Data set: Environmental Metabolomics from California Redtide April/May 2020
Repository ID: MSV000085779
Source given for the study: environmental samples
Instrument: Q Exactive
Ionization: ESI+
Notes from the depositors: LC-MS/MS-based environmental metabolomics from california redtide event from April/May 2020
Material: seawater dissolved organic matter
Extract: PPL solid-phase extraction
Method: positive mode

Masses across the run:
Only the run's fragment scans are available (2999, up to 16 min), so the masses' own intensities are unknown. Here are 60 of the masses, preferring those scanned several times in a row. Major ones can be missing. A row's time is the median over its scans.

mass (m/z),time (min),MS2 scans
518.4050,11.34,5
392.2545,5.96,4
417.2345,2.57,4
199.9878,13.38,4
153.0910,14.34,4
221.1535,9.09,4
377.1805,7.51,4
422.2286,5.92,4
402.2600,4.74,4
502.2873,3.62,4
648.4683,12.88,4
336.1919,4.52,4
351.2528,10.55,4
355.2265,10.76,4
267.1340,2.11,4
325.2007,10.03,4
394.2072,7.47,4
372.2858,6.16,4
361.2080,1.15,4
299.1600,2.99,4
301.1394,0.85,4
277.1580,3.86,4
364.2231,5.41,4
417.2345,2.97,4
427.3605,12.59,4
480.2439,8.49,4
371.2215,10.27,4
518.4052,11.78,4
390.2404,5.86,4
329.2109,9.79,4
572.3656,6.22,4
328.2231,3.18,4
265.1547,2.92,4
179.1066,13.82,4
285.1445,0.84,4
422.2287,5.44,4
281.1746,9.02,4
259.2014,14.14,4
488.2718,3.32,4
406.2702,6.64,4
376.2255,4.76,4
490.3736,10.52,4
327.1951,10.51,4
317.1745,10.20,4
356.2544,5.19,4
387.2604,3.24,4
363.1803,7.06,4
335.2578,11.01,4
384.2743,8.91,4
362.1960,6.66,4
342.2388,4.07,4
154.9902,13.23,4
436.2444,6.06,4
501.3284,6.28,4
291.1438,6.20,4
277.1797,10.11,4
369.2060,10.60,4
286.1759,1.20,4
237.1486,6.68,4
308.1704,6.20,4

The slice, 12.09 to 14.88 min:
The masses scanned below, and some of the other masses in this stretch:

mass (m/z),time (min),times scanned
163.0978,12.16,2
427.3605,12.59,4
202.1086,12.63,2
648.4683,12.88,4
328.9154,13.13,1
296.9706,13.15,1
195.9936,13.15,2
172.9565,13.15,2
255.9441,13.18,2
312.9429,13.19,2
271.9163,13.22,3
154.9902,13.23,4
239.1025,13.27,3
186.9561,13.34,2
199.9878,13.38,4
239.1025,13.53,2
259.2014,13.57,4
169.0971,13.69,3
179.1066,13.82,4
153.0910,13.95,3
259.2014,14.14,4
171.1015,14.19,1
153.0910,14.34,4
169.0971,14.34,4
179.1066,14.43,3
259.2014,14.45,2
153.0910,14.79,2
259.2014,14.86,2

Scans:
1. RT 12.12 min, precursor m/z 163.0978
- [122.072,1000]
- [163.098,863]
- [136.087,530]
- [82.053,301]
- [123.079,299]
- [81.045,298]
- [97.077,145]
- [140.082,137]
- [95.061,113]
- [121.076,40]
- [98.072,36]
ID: Ion formula C8H11N4+; adduct and structure open. (p = 1.00).
Assigned peaks:
81.045 = C4H5N2+ (C4H6N2 lost)
95.061 = C5H7N2+ (C3H4N2 lost)
97.077 = C5H9N2+ (C3H2N2 lost)
122.072 = C6H8N3+ (C2H3N lost)
123.079 = C6H9N3+•
136.087 = C7H10N3+ (HCN lost)
163.098 = precursor

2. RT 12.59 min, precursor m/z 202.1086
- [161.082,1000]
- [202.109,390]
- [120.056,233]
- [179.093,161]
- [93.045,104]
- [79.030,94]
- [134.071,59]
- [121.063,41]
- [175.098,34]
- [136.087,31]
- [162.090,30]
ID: Ion formula C10H12N5+; adduct and structure open. (p = 0.99).
Assigned peaks:
79.030 = C4H3N2+
93.045 = C5H5N2+
120.056 = C6H6N3+ (C4H6N2 lost)
134.071 = C7H8N3+ (C3H4N2 lost)
161.082 = C8H9N4+ (C2H3N lost)
202.109 = precursor

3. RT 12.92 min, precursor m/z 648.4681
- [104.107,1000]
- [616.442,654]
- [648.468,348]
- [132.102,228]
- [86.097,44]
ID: Neutral losses: CH4O to 616.442. By mass alone: 132.102 C6H14NO2+, 104.107 C5H14NO+. Possible markers: 104.107 (choline). Tentative formulas, best first: C34H66NO10+, score 0.84. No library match.

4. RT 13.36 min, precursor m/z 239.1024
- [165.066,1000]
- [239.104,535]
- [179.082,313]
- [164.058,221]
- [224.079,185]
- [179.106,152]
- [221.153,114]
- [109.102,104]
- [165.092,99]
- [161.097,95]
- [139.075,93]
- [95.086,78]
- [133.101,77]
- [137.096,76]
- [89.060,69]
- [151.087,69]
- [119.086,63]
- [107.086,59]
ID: Ion formula probably C11H15N2O4+. (p = 0.79).
Assigned peaks:
89.060 = C4H9O2+
95.086 = C7H11+
107.086 = C8H11+
109.102 = C8H13+
119.086 = C9H11+
133.101 = C10H13+
137.096 = C9H13O+
139.075 = C8H11O2+
151.087 = C8H11N2O+ (C3H4O3 lost)
164.058 = C8H8N2O2+•
165.066 = C8H9N2O2+ (C3H6O2 lost)
165.092 = C10H13O2+ (CH2N2O2 lost)
179.082 = C9H11N2O2+ (C2H4O2 lost)
224.079 = C10H12N2O4+•
239.104 = precursor

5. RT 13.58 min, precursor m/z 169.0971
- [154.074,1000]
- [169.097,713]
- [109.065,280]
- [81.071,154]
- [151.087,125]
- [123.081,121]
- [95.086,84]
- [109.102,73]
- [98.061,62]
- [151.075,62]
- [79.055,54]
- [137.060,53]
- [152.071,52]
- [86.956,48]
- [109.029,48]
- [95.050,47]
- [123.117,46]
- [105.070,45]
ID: Ion C8H13N2O2+, likely [M+H]+ of C8H12N2O2; structure open. (p = 0.92).
Assigned peaks:
79.055 = C6H7+ (C2H6N2O2 lost)
81.071 = C6H9+ (C2H4N2O2 lost)
95.050 = C6H7O+ (C2H6N2O lost)
95.086 = C7H11+ (CH2N2O2 lost)
98.061 = C5H8NO+ (C3H5NO lost)
109.029 = C6H5O2+ (C2H8N2 lost)
109.065 = C7H9O+ (CH4N2O lost)
151.087 = C8H11N2O+ (H2O lost)
152.071 = C8H10NO2+ (NH3 lost)
154.074 = C7H10N2O2+•
169.097 = precursor

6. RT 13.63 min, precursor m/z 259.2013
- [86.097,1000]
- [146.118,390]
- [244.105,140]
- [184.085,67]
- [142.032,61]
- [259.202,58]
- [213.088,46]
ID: Ion C13H27N2O3+, likely [M+H]+ of C13H26N2O3; structure open. (p = 0.99). Likely class: Carboxylic acids and derivatives.
Candidates for C13H26N2O3 [M+H]+, with the chance of each:
0.23 Leu-leu-ome, COC(=O)C(CC(C)C)NC(=O)C(N)CC(C)C
0.77 none of these
Assigned peaks:
86.097 = C5H12N+
146.118 = C7H16NO2+
259.202 = precursor

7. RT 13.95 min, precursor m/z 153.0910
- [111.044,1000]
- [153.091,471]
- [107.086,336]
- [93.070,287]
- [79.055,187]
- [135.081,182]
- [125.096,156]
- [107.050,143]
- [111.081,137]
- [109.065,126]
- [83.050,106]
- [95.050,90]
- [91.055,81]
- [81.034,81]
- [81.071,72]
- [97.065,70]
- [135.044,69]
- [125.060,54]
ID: Ion C9H13O2+, likely [M+H]+ of C9H12O2; structure open. (p = 0.81).
Candidates for C9H12O2 [M+H]+, with the chance of each:
0.05 2-Isopropyl-1,4-benzenediol, CC(C)c1cc(O)ccc1O
0.05 4-butylcyclopent-4-ene-1,3-dione, CCCCC1=CC(=O)CC1=O
0.05 3-butylidene-5-methylfuran-2-one, CCCC=C1C=C(C)OC1=O
0.85 none of these
Assigned peaks:
79.055 = C6H7+ (C3H6O2 lost)
81.034 = C5H5O+ (C4H8O lost)
81.071 = C6H9+ (C3H4O2 lost)
83.050 = C5H7O+ (C4H6O lost)
91.055 = C7H7+ (C2H6O2 lost)
93.070 = C7H9+ (C2H4O2 lost)
95.050 = C6H7O+ (C3H6O lost)
97.065 = C6H9O+ (C3H4O lost)
107.050 = C7H7O+ (C2H6O lost)
107.086 = C8H11+ (CH2O2 lost)
109.065 = C7H9O+ (C2H4O lost)
111.044 = C6H7O2+ (C3H6 lost)
111.081 = C7H11O+ (C2H2O lost)
125.060 = C7H9O2+ (C2H4 lost)
125.096 = C8H13O+ (CO lost)
135.081 = C9H11O+ (H2O lost)
153.091 = precursor

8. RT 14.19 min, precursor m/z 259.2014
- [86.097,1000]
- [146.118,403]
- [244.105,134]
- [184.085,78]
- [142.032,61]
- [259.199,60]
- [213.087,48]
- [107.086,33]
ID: Ion C13H27N2O3+, likely [M+H]+ of C13H26N2O3; structure open. (p = 0.98).
Candidates for C13H26N2O3 [M+H]+, with the chance of each:
0.23 Leu-leu-ome, COC(=O)C(CC(C)C)NC(=O)C(N)CC(C)C
0.77 none of these
Assigned peaks:
86.097 = C5H12N+
146.118 = C7H16NO2+

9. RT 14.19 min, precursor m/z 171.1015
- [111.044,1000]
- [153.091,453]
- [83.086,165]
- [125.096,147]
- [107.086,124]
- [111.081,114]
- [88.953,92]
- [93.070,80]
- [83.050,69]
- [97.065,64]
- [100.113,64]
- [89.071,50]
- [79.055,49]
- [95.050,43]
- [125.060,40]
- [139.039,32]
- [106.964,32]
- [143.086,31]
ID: Ion formula C9H15O3+; adduct and structure open. (p = 1.00).
Assigned peaks:
79.055 = C6H7+ (C3H8O3 lost)
83.050 = C5H7O+ (C4H8O2 lost)
83.086 = C6H11+ (C3H4O3 lost)
93.070 = C7H9+ (C2H6O3 lost)
95.050 = C6H7O+ (C3H8O2 lost)
97.065 = C6H9O+ (C3H6O2 lost)
107.086 = C8H11+ (CH2O2 + H2O lost)
111.044 = C6H7O2+ (C3H8O lost)
111.081 = C7H11O+ (C2H4O2 lost)
125.096 = C8H13O+ (CH2O2 lost)
153.091 = C9H13O2+ (H2O lost)

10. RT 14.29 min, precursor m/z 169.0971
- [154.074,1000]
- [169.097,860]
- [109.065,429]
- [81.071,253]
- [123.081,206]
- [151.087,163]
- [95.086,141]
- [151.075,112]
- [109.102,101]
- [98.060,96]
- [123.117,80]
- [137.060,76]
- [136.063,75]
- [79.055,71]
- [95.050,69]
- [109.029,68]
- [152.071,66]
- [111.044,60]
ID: Ion C8H13N2O2+, likely [M+H]+ of C8H12N2O2; structure open. (p = 0.92).
Assigned peaks:
79.055 = C6H7+ (C2H6N2O2 lost)
81.071 = C6H9+ (C2H4N2O2 lost)
95.050 = C6H7O+ (C2H6N2O lost)
95.086 = C7H11+ (CH2N2O2 lost)
98.060 = C5H8NO+ (C3H5NO lost)
109.029 = C6H5O2+ (C2H8N2 lost)
109.065 = C7H9O+ (CH4N2O lost)
111.044 = C6H7O2+ (C2H6N2 lost)
151.087 = C8H11N2O+ (H2O lost)
152.071 = C8H10NO2+ (NH3 lost)
154.074 = C7H10N2O2+•
169.097 = precursor

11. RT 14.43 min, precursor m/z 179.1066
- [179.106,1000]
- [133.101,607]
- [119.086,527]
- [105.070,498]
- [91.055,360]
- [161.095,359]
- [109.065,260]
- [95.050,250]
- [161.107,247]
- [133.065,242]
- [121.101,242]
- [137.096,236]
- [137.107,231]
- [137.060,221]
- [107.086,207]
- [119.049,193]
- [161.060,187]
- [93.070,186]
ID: Ion formula C11H15O2+; adduct and structure open. (p = 1.00).
Assigned peaks:
91.055 = C7H7+ (C4H8O2 lost)
93.070 = C7H9+ (C4H6O2 lost)
95.050 = C6H7O+ (C5H8O lost)
105.070 = C8H9+ (C3H6O2 lost)
107.086 = C8H11+ (C3H4O2 lost)
109.065 = C7H9O+ (C4H6O lost)
119.049 = C8H7O+ (C3H8O lost)
119.086 = C9H11+ (C2H4O2 lost)
121.101 = C9H13+ (C2H2O2 lost)
133.065 = C9H9O+ (C2H6O lost)
133.101 = C10H13+ (CH2O2 lost)
137.060 = C8H9O2+ (C3H6 lost)
137.096 = C9H13O+ (C2H2O lost)
179.106 = precursor

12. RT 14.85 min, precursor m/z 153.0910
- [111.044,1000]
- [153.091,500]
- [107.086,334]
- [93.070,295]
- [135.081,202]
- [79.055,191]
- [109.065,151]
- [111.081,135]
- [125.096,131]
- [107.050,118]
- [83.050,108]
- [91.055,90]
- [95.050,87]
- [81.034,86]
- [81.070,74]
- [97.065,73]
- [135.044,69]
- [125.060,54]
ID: Ion C9H13O2+, likely [M+H]+ of C9H12O2; structure open. (p = 0.80).
Candidates for C9H12O2 [M+H]+, with the chance of each:
0.05 2-Isopropyl-1,4-benzenediol, CC(C)c1cc(O)ccc1O
0.05 4-butylcyclopent-4-ene-1,3-dione, CCCCC1=CC(=O)CC1=O
0.05 3-butylidene-5-methylfuran-2-one, CCCC=C1C=C(C)OC1=O
0.85 none of these
Assigned peaks:
79.055 = C6H7+ (C3H6O2 lost)
81.034 = C5H5O+ (C4H8O lost)
81.070 = C6H9+ (C3H4O2 lost)
83.050 = C5H7O+ (C4H6O lost)
91.055 = C7H7+ (C2H6O2 lost)
93.070 = C7H9+ (C2H4O2 lost)
95.050 = C6H7O+ (C3H6O lost)
97.065 = C6H9O+ (C3H4O lost)
107.050 = C7H7O+ (C2H6O lost)
107.086 = C8H11+ (CH2O2 lost)
109.065 = C7H9O+ (C2H4O lost)
111.044 = C6H7O2+ (C3H6 lost)
111.081 = C7H11O+ (C2H2O lost)
125.060 = C7H9O2+ (C2H4 lost)
125.096 = C8H13O+ (CO lost)
135.081 = C9H11O+ (H2O lost)
153.091 = precursor

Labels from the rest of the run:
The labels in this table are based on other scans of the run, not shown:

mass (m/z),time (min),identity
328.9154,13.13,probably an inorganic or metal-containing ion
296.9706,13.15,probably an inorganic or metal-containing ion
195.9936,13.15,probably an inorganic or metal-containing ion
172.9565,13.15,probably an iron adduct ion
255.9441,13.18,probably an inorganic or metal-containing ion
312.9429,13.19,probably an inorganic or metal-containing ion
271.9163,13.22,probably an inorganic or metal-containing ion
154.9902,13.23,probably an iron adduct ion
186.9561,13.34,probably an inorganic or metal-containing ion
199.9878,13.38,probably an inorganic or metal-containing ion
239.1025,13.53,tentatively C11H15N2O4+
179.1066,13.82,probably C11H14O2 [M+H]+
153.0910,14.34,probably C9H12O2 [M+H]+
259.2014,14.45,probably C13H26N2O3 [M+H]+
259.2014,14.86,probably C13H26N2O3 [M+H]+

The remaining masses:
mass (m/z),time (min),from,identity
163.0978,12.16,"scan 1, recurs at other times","C8H11N4+ (perhaps background, or a peak's tail)"
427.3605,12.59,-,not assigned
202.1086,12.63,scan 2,C10H12N5+
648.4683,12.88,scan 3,not assigned
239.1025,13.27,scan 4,tentatively C11H15N2O4+
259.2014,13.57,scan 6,probably C13H26N2O3 [M+H]+
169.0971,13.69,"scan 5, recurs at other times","probably C8H12N2O2 [M+H]+ (perhaps background, or a peak's tail)"
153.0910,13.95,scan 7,probably C9H12O2 [M+H]+
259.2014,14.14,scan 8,probably C13H26N2O3 [M+H]+
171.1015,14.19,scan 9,C9H15O3+
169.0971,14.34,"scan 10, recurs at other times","probably C8H12N2O2 [M+H]+ (perhaps background, or a peak's tail)"
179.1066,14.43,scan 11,C11H15O2+
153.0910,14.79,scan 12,probably C9H12O2 [M+H]+